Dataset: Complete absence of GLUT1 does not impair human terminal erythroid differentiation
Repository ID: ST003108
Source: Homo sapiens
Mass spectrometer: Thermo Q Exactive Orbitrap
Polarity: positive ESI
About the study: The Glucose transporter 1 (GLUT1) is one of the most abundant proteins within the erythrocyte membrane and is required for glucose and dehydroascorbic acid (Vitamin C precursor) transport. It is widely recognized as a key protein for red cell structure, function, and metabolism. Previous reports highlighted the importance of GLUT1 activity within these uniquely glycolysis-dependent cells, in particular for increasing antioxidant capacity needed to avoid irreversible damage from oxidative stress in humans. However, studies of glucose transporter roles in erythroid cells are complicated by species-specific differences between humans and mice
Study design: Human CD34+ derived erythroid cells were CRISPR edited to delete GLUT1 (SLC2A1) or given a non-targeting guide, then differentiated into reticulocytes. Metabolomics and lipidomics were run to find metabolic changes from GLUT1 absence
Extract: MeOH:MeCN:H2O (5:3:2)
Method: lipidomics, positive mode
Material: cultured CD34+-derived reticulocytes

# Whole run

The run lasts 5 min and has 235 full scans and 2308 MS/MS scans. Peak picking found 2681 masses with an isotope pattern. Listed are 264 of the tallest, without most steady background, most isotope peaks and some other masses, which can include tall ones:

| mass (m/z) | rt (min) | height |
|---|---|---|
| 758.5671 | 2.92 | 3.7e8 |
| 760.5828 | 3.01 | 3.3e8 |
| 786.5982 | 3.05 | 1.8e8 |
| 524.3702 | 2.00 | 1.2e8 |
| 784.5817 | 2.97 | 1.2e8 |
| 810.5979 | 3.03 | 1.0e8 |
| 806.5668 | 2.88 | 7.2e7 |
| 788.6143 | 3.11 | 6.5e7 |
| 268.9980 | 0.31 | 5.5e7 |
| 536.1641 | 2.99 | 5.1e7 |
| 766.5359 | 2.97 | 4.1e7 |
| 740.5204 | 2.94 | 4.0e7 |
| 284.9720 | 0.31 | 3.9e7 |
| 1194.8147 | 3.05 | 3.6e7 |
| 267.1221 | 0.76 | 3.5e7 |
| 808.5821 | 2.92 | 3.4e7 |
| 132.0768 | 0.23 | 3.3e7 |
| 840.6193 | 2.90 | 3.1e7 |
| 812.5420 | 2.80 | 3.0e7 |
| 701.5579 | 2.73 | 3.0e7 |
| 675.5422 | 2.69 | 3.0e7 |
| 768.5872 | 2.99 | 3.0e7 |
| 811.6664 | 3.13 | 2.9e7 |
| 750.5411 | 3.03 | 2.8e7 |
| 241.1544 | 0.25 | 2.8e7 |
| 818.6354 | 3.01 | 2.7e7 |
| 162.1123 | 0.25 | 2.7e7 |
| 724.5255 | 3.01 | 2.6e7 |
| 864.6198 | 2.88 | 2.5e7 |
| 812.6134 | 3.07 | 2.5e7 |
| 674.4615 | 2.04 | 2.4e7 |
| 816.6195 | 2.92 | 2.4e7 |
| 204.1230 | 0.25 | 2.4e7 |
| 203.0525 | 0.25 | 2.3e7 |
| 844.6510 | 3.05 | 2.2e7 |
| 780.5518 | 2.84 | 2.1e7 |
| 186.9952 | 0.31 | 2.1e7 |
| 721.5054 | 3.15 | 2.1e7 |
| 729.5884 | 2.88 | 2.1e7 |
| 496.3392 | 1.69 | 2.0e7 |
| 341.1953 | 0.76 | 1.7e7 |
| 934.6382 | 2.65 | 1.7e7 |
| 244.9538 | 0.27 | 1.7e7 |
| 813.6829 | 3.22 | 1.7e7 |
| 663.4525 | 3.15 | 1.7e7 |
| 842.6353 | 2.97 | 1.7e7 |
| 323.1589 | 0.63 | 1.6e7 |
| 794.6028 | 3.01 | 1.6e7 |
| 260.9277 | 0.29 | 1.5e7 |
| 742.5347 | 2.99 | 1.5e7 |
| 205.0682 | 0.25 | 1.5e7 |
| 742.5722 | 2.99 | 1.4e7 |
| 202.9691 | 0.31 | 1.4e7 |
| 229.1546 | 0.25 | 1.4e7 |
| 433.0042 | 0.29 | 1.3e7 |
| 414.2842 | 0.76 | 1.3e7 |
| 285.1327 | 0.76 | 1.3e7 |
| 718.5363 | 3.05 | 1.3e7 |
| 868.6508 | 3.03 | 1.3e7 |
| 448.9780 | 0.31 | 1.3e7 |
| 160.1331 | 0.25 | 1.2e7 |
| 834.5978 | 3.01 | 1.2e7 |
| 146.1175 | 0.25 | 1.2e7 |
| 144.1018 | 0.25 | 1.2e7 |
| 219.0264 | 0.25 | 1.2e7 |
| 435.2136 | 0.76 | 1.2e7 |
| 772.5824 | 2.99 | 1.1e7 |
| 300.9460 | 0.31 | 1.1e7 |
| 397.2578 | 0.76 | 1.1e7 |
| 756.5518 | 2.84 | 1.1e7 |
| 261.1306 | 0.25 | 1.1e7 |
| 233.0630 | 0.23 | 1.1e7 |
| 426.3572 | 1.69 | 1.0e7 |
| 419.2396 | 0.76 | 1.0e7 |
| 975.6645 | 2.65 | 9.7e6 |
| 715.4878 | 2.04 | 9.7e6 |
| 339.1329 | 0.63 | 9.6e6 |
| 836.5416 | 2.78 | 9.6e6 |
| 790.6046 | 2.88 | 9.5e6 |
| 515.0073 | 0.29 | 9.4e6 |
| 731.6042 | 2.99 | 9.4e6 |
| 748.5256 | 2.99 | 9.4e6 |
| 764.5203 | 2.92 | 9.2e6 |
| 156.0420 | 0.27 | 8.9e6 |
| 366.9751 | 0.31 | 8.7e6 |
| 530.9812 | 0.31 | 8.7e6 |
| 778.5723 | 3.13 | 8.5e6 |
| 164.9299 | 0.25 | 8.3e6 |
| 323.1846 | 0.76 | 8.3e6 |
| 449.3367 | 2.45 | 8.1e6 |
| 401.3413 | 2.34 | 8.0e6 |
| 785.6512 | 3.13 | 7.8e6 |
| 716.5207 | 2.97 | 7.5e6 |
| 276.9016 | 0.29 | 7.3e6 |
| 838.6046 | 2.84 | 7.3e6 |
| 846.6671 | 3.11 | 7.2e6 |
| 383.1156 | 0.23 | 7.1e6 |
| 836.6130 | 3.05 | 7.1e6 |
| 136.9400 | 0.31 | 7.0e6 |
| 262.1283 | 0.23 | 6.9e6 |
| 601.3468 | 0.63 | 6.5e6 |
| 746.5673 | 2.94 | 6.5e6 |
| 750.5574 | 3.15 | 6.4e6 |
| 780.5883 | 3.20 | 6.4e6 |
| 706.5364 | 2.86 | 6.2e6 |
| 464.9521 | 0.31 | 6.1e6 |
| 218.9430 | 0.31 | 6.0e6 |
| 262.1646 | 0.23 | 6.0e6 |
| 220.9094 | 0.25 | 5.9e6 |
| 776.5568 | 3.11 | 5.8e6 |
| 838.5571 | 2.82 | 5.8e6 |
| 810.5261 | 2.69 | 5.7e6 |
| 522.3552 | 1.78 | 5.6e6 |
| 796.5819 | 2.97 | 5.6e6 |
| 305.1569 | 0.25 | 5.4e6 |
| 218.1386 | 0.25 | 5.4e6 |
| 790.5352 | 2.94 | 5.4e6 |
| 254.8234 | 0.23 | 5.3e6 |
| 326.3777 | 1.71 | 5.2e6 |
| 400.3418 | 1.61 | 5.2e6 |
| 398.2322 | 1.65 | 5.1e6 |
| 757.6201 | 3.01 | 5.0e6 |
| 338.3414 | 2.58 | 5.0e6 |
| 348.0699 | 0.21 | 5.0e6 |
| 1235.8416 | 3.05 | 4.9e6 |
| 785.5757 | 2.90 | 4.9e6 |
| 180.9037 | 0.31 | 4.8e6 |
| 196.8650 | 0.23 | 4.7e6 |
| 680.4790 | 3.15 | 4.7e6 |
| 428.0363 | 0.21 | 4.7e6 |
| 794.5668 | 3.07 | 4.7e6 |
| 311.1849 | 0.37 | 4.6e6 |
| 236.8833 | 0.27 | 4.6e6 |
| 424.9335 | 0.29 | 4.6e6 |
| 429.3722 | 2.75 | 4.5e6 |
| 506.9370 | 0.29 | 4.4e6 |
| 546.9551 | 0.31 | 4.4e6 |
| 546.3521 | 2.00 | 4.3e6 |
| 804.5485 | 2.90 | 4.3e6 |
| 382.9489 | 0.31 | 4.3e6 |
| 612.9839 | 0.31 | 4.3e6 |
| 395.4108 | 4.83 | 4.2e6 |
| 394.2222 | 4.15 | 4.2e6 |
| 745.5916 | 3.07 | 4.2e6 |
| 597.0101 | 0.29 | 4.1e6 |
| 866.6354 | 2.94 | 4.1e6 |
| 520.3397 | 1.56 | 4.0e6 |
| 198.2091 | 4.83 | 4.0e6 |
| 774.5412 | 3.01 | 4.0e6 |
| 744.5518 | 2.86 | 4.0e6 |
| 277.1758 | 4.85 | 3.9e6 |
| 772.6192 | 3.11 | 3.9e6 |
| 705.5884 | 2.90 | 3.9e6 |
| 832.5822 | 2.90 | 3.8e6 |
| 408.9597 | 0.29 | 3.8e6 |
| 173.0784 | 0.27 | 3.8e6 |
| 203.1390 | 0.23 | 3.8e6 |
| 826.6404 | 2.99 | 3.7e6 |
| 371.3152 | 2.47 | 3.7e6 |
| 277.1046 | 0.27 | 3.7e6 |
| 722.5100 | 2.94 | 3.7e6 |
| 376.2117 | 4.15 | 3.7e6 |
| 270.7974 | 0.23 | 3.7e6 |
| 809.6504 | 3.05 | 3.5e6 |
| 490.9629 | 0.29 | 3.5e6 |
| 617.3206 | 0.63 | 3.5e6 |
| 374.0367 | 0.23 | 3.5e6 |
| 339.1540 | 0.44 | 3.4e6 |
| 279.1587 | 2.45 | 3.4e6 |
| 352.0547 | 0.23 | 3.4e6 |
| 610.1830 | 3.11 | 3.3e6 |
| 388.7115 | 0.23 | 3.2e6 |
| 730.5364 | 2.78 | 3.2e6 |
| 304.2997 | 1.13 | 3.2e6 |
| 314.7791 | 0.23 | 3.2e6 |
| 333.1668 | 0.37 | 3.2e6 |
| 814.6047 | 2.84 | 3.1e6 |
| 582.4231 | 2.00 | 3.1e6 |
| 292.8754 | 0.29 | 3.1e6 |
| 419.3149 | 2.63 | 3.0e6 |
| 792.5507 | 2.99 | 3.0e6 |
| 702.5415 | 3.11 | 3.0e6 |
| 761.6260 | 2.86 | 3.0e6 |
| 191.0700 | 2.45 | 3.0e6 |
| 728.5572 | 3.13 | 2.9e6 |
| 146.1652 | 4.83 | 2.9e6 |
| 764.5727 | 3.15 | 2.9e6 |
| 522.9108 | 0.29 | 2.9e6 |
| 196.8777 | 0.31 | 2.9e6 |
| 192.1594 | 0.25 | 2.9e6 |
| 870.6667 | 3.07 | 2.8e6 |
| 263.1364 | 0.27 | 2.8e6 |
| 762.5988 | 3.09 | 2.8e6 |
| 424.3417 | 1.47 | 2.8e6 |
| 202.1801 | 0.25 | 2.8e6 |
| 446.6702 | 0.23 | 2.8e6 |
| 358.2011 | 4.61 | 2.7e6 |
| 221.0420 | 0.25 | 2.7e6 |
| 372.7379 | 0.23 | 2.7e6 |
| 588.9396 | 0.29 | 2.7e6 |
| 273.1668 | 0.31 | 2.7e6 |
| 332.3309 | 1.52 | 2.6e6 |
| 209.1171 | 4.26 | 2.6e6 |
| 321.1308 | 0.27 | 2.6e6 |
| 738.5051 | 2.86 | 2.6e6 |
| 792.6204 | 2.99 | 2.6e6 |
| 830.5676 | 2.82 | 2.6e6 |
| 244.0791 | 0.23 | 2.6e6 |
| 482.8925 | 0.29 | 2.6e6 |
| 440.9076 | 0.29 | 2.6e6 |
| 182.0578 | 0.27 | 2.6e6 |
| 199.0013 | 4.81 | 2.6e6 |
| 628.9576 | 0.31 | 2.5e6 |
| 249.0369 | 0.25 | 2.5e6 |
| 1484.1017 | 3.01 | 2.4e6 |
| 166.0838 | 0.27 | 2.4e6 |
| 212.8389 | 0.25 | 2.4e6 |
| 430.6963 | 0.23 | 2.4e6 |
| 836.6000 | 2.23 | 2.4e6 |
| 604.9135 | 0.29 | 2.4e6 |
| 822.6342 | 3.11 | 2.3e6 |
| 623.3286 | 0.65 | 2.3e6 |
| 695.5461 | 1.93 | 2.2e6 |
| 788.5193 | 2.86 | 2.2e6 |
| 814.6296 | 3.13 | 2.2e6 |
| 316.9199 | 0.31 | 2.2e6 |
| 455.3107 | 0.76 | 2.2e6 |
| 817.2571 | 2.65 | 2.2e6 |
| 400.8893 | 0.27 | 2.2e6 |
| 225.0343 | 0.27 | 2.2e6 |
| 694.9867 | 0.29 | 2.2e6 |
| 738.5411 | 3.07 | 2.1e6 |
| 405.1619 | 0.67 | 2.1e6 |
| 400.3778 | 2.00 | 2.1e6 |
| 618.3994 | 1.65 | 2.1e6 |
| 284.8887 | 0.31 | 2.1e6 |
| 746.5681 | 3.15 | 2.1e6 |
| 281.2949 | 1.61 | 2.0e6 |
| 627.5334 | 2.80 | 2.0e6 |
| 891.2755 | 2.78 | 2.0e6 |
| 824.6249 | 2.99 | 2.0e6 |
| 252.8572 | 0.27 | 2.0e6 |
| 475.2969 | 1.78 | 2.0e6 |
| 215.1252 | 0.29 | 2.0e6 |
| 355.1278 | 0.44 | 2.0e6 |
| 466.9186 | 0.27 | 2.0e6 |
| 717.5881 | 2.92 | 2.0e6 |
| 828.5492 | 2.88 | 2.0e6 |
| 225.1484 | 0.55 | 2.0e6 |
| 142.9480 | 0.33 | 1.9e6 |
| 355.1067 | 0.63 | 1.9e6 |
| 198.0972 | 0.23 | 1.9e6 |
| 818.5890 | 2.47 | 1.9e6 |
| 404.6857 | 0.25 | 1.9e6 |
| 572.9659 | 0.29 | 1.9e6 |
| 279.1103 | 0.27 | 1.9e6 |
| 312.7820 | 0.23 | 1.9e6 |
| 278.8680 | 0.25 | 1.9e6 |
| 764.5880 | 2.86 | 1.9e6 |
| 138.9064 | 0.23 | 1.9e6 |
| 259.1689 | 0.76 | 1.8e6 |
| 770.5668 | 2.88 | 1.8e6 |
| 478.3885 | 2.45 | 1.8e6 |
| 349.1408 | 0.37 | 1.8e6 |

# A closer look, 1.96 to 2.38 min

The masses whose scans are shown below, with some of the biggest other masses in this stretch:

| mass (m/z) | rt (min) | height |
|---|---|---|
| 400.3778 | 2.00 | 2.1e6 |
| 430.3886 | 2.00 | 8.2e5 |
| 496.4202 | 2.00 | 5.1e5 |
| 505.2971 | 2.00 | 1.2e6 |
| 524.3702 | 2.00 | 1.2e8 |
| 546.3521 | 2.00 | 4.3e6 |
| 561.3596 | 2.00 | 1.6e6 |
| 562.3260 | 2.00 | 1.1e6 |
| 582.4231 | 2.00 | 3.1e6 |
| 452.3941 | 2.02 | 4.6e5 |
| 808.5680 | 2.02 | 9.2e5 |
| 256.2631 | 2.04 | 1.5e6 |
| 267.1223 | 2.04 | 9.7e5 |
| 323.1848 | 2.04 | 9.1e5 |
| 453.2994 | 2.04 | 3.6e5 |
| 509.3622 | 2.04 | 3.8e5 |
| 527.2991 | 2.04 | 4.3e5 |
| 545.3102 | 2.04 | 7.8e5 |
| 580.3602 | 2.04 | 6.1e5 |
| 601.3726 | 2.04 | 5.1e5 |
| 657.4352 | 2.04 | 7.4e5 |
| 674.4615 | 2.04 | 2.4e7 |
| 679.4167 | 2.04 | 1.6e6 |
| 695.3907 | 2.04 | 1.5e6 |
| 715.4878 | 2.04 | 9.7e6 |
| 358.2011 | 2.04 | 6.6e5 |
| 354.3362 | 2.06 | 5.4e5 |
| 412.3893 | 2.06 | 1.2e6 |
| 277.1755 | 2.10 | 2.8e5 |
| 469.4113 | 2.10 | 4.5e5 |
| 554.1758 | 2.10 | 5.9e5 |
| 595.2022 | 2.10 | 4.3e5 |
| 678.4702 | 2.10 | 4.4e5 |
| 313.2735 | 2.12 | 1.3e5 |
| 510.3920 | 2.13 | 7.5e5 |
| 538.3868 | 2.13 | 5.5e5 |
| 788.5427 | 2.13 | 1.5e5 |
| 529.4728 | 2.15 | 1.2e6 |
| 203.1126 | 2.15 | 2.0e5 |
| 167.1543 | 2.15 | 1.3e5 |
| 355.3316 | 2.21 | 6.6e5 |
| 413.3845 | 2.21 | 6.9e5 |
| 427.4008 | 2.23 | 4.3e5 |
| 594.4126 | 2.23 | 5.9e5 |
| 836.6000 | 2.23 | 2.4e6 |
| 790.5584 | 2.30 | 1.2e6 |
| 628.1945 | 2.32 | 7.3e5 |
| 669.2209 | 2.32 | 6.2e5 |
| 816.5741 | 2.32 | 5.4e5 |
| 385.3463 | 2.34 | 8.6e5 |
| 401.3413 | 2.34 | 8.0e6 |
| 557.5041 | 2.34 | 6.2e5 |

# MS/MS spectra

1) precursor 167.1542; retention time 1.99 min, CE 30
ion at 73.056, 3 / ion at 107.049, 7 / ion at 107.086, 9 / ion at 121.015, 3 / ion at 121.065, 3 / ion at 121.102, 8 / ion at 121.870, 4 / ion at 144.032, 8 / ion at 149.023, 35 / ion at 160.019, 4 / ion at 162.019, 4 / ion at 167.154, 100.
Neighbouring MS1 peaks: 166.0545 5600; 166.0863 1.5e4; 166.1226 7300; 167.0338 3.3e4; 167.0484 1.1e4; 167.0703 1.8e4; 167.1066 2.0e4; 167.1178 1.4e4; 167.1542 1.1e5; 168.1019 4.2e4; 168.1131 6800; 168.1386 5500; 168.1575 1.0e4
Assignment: Ion formula probably C10H19N2+. The call may need more than this one scan. The spectrum may be mixed.

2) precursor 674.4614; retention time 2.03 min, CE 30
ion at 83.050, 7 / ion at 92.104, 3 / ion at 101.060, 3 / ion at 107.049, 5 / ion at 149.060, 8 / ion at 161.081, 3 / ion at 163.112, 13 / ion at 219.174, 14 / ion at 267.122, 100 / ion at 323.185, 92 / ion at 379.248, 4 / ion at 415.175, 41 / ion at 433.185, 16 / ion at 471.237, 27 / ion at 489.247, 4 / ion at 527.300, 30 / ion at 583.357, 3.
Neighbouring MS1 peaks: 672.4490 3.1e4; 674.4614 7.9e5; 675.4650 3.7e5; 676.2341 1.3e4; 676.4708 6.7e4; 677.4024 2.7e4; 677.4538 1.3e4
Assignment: Likely CC(C)(C)c1cc(CCC(=O)OCC(CO)(CO)COC(=O)CCc2cc(C(C)(C)C)c(O)c(C(C)(C)C)c2)cc(C(C)(C)C)c1O (C39H60O8, [M+NH4]+). (p = 0.77). Class: Benzene and substituted derivatives.
Candidates for C39H60O8 [M+NH4]+, with the chance of each: CC(C)(C)c1cc(CCC(=O)OCC(CO)(CO)COC(=O)CCc2cc(C(C)(C)C)c(O)c(C(C)(C)C)c2)cc(C(C)(C)C)c1O, p=0.77; something else, p=0.23
Peaks: m/z 379.248 C22H35O5+; m/z 323.185 C18H27O5+; m/z 267.122 C14H19O5+; m/z 163.112 C11H15O+; m/z 149.060 C9H9O2+; m/z 107.049 C7H7O+ hydroxybenzyl; m/z 83.050 C5H7O+

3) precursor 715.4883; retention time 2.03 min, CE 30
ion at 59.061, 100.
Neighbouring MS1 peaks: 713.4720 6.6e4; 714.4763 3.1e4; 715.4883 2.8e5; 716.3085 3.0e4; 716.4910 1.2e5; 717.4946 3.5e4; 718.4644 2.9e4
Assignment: Ion formula C41H67N2O8+; adduct and structure open. Another ion of the same compound would help confirm this. (p = 0.92).
Peaks: m/z 59.061 C2H7N2+

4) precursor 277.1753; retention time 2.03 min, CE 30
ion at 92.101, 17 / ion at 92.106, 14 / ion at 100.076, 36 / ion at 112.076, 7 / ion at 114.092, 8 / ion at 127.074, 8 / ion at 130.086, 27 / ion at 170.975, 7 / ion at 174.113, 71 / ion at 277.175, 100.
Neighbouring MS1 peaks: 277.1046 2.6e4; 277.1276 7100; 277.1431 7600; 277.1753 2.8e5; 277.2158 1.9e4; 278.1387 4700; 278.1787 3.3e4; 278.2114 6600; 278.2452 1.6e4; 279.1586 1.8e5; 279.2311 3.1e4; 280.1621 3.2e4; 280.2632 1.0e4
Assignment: Ion formula probably C12H25N2O5+. (p = 0.81).
Peaks: m/z 277.175 precursor; m/z 174.113 C8H16NO3+ (loss of C4H9NO2); m/z 130.086 C6H12NO2+ (loss of C6H13NO3); m/z 114.092 C6H12NO+ (loss of C6H13NO4); m/z 112.076 C6H10NO+ (loss of C6H15NO4); m/z 100.076 C5H10NO+ (loss of C7H15NO4)

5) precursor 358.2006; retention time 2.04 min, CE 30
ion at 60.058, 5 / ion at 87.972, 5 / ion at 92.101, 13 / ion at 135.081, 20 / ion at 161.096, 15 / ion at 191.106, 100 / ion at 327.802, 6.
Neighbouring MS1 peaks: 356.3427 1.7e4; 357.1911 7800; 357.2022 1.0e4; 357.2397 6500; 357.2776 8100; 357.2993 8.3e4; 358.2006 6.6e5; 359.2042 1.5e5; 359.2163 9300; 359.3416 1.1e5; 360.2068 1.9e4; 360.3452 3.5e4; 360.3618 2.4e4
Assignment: Likely Bisphenol A diglycidyl ether, CC(C)(c1ccc(OCC2CO2)cc1)c1ccc(OCC2CO2)cc1 (C21H24O4, [M+NH4]+). (p = 0.87). Class: Benzene and substituted derivatives. This scan alone may not settle the call.
Candidates for C21H24O4 [M+NH4]+, with the chance of each: Bisphenol A diglycidyl ether, CC(C)(c1ccc(OCC2CO2)cc1)c1ccc(OCC2CO2)cc1, p=0.87; something else, p=0.13
Peaks: m/z 191.106 C12H15O2+ (loss of C9H13NO2); m/z 161.096 C11H13O+ (loss of C10H15NO3); m/z 135.081 C9H11O+

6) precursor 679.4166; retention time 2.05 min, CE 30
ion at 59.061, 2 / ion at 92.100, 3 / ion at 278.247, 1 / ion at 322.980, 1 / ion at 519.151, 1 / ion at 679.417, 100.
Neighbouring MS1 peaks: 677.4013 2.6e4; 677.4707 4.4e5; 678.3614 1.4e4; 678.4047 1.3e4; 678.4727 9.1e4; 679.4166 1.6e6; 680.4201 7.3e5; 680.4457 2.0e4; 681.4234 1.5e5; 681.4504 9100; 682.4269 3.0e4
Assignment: Comes out with scan 2, and the two masses fit one molecule, C39H60O8, as [M+NH4]+ there and [M+Na]+ here. So this ion is probably C39H60NaO8+.

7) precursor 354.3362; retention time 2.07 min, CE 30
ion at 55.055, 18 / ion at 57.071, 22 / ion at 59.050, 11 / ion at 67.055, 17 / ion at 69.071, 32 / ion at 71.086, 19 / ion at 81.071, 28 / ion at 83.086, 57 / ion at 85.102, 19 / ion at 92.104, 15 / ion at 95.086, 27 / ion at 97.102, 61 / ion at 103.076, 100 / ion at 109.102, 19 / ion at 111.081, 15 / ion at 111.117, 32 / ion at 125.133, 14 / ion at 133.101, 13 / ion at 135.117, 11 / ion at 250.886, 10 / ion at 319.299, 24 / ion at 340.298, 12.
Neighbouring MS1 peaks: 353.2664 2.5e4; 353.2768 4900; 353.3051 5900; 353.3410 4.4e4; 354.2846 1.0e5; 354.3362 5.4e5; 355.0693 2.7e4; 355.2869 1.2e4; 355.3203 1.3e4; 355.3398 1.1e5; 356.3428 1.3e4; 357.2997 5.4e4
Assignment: Ion formula C22H44NO2+; adduct and structure open. (p = 0.99).
Peaks: m/z 319.299 C22H39O+ (loss of H2O + NH3); m/z 135.117 C10H15+; m/z 133.101 C10H13+; m/z 125.133 C9H17+; m/z 111.117 C8H15+; m/z 111.081 C7H11O+; m/z 109.102 C8H13+; m/z 103.076 C5H11O2+; m/z 97.102 C7H13+; m/z 95.086 C7H11+; m/z 85.102 C6H13+; m/z 83.086 C6H11+; m/z 81.071 C6H9+; m/z 71.086 C5H11+; m/z 69.071 C5H9+; m/z 67.055 C5H7+; m/z 59.050 C3H7O+; m/z 57.071 C4H9+; m/z 55.055 C4H7+

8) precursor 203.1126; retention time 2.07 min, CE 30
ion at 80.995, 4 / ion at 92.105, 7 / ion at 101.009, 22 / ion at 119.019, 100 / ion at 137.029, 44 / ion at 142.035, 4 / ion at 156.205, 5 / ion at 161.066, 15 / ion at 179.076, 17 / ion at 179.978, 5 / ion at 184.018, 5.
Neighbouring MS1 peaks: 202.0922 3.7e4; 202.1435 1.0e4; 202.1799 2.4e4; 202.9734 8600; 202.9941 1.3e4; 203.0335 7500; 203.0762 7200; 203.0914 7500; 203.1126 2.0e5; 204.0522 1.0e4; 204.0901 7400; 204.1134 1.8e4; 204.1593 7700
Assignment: Likely magnesium adduct ion: MgC8H19O4+. (p = 0.80)

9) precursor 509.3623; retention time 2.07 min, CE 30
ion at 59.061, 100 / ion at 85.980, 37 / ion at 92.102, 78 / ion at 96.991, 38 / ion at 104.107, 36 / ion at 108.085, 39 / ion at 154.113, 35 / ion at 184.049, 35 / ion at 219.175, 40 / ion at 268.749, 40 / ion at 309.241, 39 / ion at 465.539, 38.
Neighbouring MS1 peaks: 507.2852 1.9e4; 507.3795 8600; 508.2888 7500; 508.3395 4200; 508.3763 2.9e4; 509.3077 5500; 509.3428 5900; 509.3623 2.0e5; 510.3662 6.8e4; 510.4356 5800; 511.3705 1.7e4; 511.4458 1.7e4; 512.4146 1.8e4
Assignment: Ion formula probably C33H49O4+. This scan alone may not settle the call. Some main peaks are unassigned, so the spectrum may be mixed.

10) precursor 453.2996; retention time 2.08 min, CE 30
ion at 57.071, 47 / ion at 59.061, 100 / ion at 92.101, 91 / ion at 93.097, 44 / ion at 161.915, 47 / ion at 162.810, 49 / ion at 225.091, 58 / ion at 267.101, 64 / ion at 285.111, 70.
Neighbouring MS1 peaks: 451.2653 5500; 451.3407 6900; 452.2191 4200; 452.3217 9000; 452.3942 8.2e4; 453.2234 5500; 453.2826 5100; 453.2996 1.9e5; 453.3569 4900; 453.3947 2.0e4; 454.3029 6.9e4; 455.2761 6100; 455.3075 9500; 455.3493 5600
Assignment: Likely formula C29H40O4 ([M+H]+, ion C29H41O4+). Some main peaks are unassigned, so the spectrum may be mixed.

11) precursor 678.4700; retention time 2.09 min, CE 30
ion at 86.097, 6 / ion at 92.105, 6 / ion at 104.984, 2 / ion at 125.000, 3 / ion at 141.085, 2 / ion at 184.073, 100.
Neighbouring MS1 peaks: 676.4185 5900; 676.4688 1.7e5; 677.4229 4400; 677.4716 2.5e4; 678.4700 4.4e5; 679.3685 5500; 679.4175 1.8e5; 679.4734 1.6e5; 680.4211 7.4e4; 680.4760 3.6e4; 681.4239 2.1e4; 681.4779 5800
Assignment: Ion formula C35H69NO9P+; adduct and structure open. (p = 0.98). Class: Glycerophospholipids.
Peaks: m/z 184.073 C5H15NO4P+; m/z 86.097 C5H12N+

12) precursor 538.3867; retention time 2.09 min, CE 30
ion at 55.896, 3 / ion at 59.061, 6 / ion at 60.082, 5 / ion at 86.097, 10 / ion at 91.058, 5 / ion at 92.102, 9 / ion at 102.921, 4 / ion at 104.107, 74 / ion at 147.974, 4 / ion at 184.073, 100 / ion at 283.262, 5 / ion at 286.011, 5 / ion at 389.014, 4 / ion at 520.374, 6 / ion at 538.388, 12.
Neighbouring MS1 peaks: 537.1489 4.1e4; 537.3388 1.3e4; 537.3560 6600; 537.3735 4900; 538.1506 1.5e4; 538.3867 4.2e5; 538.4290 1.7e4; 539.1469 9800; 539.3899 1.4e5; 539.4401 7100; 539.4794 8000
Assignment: LPC 19:0, C27H56NO7P, [M+H]+; lysophosphatidylcholine by its class-specific fragments. Branching and the place of the chain on the backbone are not determined.
Peaks: m/z 538.388 precursor; m/z 184.073 C5H15NO4P+; m/z 104.107 C5H14NO+; m/z 86.097 C5H12N+; m/z 60.082 C3H10N+

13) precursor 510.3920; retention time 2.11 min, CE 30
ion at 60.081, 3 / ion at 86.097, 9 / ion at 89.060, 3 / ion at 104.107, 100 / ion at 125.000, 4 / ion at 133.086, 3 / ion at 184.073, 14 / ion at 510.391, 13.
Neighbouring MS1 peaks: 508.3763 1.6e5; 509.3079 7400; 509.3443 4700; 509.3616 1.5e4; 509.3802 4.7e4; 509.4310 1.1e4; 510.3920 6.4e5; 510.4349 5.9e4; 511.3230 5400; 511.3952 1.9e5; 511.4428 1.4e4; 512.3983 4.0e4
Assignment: Likely formula C26H56NO6P ([M+H]+, ion C26H57NO6P+). (p = 0.97). Class: Glycerophospholipids.
Peaks: m/z 510.391 precursor; m/z 184.073 C5H15NO4P+; m/z 125.000 C2H6O4P+; m/z 104.107 C5H14NO+; m/z 86.097 C5H12N+

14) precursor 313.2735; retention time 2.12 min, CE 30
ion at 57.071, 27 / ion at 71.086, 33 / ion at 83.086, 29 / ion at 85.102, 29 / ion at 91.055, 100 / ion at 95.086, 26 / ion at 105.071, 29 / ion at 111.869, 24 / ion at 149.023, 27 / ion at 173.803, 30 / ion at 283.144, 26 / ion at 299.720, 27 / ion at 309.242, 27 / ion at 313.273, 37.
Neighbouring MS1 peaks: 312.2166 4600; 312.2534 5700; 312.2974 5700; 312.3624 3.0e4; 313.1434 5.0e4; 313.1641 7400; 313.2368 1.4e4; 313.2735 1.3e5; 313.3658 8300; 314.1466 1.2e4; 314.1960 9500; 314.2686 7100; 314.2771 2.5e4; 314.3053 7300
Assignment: Ion formula C19H37O3+; adduct and structure open. Possibly formed in the source. (p = 0.95).
Peaks: m/z 313.273 precursor; m/z 95.086 C7H11+; m/z 91.055 C7H7+; m/z 85.102 C6H13+; m/z 83.086 C6H11+; m/z 71.086 C5H11+; m/z 57.071 C4H9+

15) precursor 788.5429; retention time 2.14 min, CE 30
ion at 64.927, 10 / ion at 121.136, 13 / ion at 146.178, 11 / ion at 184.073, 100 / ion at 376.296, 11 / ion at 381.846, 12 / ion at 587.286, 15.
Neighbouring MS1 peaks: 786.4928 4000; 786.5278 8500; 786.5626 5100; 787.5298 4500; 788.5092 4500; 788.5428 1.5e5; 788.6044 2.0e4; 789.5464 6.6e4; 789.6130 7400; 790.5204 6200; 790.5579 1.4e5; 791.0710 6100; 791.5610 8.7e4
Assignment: Ion formula probably C42H79NO10P+. (p = 0.88) Class: Glycerophospholipids.

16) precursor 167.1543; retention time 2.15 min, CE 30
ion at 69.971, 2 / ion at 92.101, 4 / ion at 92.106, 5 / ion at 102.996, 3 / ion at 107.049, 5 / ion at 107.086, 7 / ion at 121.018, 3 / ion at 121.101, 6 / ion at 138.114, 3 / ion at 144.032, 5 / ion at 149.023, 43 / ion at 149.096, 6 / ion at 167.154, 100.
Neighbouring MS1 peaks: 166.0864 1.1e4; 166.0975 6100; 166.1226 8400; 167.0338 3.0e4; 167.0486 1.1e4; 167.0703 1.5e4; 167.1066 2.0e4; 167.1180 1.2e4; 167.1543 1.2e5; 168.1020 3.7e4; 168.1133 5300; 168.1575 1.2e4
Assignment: Ion formula probably C10H19N2+. The call may need more than this one scan.

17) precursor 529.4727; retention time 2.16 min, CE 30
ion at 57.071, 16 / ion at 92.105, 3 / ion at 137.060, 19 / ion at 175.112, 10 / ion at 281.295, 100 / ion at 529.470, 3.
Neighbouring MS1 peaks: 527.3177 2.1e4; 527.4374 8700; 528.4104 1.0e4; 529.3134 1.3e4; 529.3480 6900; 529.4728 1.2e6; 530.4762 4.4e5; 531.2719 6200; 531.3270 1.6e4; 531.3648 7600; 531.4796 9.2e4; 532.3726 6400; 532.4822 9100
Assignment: Formula C34H60N2O2 ([M+H]+), rings plus double bonds: 6. No structure assigned.
Peaks: m/z 529.470 precursor; m/z 281.295 C18H37N2+; m/z 175.112 C12H15O+; m/z 137.060 C8H9O2+; m/z 57.071 C4H9+

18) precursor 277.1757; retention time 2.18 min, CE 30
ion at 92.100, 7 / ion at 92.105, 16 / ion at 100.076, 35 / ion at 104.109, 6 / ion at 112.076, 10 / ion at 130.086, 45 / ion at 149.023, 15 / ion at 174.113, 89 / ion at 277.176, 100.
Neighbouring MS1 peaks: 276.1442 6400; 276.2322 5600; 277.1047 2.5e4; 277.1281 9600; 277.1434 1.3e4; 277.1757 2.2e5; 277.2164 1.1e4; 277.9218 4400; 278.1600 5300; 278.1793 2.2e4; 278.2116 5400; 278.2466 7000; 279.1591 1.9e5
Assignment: Ion formula probably C12H25N2O5+. (p = 0.81).
Peaks: m/z 277.176 precursor; m/z 174.113 C8H16NO3+ (loss of C4H9NO2); m/z 149.023 C8H5O3+; m/z 130.086 C6H12NO2+ (loss of C6H13NO3); m/z 112.076 C6H10NO+ (loss of C6H15NO4); m/z 100.076 C5H10NO+ (loss of C7H15NO4)

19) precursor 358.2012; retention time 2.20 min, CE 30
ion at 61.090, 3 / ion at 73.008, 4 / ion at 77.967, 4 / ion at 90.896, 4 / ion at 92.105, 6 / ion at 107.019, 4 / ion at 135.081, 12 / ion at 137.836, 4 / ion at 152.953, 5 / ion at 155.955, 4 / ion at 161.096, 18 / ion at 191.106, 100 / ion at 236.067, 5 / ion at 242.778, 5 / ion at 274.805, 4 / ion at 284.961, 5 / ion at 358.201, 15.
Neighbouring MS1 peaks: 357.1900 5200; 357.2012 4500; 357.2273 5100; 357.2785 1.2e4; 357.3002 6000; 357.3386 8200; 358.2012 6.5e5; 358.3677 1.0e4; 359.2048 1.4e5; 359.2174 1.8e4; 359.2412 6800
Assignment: Likely Bisphenol A diglycidyl ether, CC(C)(c1ccc(OCC2CO2)cc1)c1ccc(OCC2CO2)cc1 (C21H24O4, [M+NH4]+). (p = 0.87). Class: Benzene and substituted derivatives. This scan alone may not settle the call.
Candidates for C21H24O4 [M+NH4]+, with the chance of each: Bisphenol A diglycidyl ether, CC(C)(c1ccc(OCC2CO2)cc1)c1ccc(OCC2CO2)cc1, p=0.87; something else, p=0.13
Peaks: m/z 358.201 precursor; m/z 191.106 C12H15O2+ (loss of C9H13NO2); m/z 161.096 C11H13O+ (loss of C10H15NO3); m/z 135.081 C9H11O+

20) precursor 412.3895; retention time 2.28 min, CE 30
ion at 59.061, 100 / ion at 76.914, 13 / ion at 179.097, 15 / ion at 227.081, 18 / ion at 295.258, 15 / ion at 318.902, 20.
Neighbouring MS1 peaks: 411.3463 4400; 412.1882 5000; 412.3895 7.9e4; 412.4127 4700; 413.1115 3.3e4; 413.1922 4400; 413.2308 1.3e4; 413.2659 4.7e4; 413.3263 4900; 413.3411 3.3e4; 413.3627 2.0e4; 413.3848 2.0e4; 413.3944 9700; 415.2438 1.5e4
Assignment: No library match. Candidate ion formulas, none certain: C24H50N3O2+ 0.14.

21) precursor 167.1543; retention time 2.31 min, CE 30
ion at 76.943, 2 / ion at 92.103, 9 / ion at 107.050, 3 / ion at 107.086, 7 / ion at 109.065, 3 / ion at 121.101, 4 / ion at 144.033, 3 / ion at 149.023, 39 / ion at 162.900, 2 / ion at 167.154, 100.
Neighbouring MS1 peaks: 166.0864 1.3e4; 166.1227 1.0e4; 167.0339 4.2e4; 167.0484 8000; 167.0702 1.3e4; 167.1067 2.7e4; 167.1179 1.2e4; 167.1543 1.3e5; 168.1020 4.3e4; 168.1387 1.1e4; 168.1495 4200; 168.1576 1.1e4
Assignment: Ion formula probably C10H19N2+. The call may need more than this one scan.

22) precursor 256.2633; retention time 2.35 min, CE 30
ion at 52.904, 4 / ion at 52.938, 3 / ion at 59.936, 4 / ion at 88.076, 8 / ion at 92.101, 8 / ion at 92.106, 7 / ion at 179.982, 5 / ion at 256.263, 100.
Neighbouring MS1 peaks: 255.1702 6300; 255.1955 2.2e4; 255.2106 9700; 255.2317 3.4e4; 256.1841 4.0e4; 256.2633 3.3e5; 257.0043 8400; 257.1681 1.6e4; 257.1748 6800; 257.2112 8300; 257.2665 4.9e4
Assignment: Ion formula probably C16H34NO+.

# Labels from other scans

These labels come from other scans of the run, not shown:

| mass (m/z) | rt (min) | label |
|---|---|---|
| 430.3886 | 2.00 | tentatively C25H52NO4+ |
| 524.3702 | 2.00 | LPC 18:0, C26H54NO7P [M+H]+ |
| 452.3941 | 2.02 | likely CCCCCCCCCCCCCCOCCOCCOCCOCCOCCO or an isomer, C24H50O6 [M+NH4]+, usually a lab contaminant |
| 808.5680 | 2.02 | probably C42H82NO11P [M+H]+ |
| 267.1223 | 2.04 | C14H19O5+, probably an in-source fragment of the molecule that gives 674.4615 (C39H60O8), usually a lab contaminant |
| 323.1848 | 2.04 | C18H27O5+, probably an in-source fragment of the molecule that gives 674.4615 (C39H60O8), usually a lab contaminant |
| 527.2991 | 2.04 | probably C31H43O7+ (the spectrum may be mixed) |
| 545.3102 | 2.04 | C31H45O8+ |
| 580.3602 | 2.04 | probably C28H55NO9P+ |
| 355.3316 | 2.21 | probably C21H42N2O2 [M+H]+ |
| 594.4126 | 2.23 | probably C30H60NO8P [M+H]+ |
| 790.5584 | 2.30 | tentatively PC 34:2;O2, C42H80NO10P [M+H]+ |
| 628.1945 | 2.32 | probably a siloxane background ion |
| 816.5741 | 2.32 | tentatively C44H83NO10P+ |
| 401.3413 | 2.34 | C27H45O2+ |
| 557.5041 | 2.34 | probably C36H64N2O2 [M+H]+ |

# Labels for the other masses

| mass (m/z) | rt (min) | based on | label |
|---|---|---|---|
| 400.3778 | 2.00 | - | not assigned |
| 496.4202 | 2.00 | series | likely an ethoxylated polymer, one of a series with steps of C2H4O |
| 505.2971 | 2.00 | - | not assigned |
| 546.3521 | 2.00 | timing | probably [M+Na]+ of the molecule that gives 524.3702 (LPC 18:0) |
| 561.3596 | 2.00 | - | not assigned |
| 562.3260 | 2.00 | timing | probably [M+K]+ of the molecule that gives 524.3702 (LPC 18:0) |
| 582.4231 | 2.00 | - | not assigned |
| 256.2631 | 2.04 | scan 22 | tentatively C16H34NO+ |
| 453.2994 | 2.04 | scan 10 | probably C29H40O4 [M+H]+ (the spectrum may be mixed) |
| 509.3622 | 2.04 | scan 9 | tentatively C33H49O4+ (the spectrum may be mixed) |
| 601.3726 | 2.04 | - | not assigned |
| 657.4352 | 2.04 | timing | probably [M+H]+ of the molecule that gives 674.4615 (C39H60O8), usually a lab contaminant |
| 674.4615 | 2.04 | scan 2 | likely CC(C)(C)c1cc(CCC(=O)OCC(CO)(CO)COC(=O)CCc2cc(C(C)(C)C)c(O)c(C(C)(C)C)c2)cc(C(C)(C)C)c1O, C39H60O8 [M+NH4]+, usually a lab contaminant |
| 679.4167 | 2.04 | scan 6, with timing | probably [M+Na]+ of the molecule that gives 674.4615 (C39H60O8), usually a lab contaminant |
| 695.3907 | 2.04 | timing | probably [M+K]+ of the molecule that gives 674.4615 (C39H60O8), usually a lab contaminant |
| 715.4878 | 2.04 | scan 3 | probably C41H67N2O8+ |
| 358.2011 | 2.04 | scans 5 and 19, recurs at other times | likely Bisphenol A diglycidyl ether, C21H24O4 [M+NH4]+, usually a lab contaminant (perhaps background, or a peak's tail) |
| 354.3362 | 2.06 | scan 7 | C22H44NO2+ |
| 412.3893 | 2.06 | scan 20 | not assigned |
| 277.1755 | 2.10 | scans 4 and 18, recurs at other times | tentatively C12H25N2O5+ (perhaps background, or a peak's tail) |
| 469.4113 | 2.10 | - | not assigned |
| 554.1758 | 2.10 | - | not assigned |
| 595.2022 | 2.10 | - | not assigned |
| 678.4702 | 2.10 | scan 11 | C35H69NO9P+ |
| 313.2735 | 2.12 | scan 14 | C19H37O3+ |
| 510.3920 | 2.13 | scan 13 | probably C26H56NO6P [M+H]+ |
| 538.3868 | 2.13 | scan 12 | LPC 19:0, C27H56NO7P [M+H]+ |
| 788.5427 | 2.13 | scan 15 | tentatively C42H79NO10P+ |
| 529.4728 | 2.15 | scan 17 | probably C34H60N2O2 [M+H]+ |
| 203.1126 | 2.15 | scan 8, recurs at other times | probably a magnesium adduct ion (perhaps background, or a peak's tail) |
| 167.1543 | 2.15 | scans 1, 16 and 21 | tentatively C10H19N2+ (the spectrum may be mixed) |
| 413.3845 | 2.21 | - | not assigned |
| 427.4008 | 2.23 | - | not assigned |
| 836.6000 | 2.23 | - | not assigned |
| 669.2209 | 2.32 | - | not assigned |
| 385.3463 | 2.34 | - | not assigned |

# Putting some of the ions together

- At 2.00 min, 3 masses probably come from one molecule, LPC 18:0 (C26H54NO7P): 524.3702 [M+H]+, 546.3521 [M+Na]+ and 562.3260 [M+K]+.
- At 2.04 min, 6 masses probably come from one molecule, likely CC(C)(C)c1cc(CCC(=O)OCC(CO)(CO)COC(=O)CCc2cc(C(C)(C)C)c(O)c(C(C)(C)C)c2)cc(C(C)(C)C)c1O (C39H60O8), usually a lab contaminant: 674.4615 [M+NH4]+, 657.4352 [M+H]+, 679.4167 [M+Na]+, 695.3907 [M+K]+, 267.1223 fragment and 323.1848 fragment.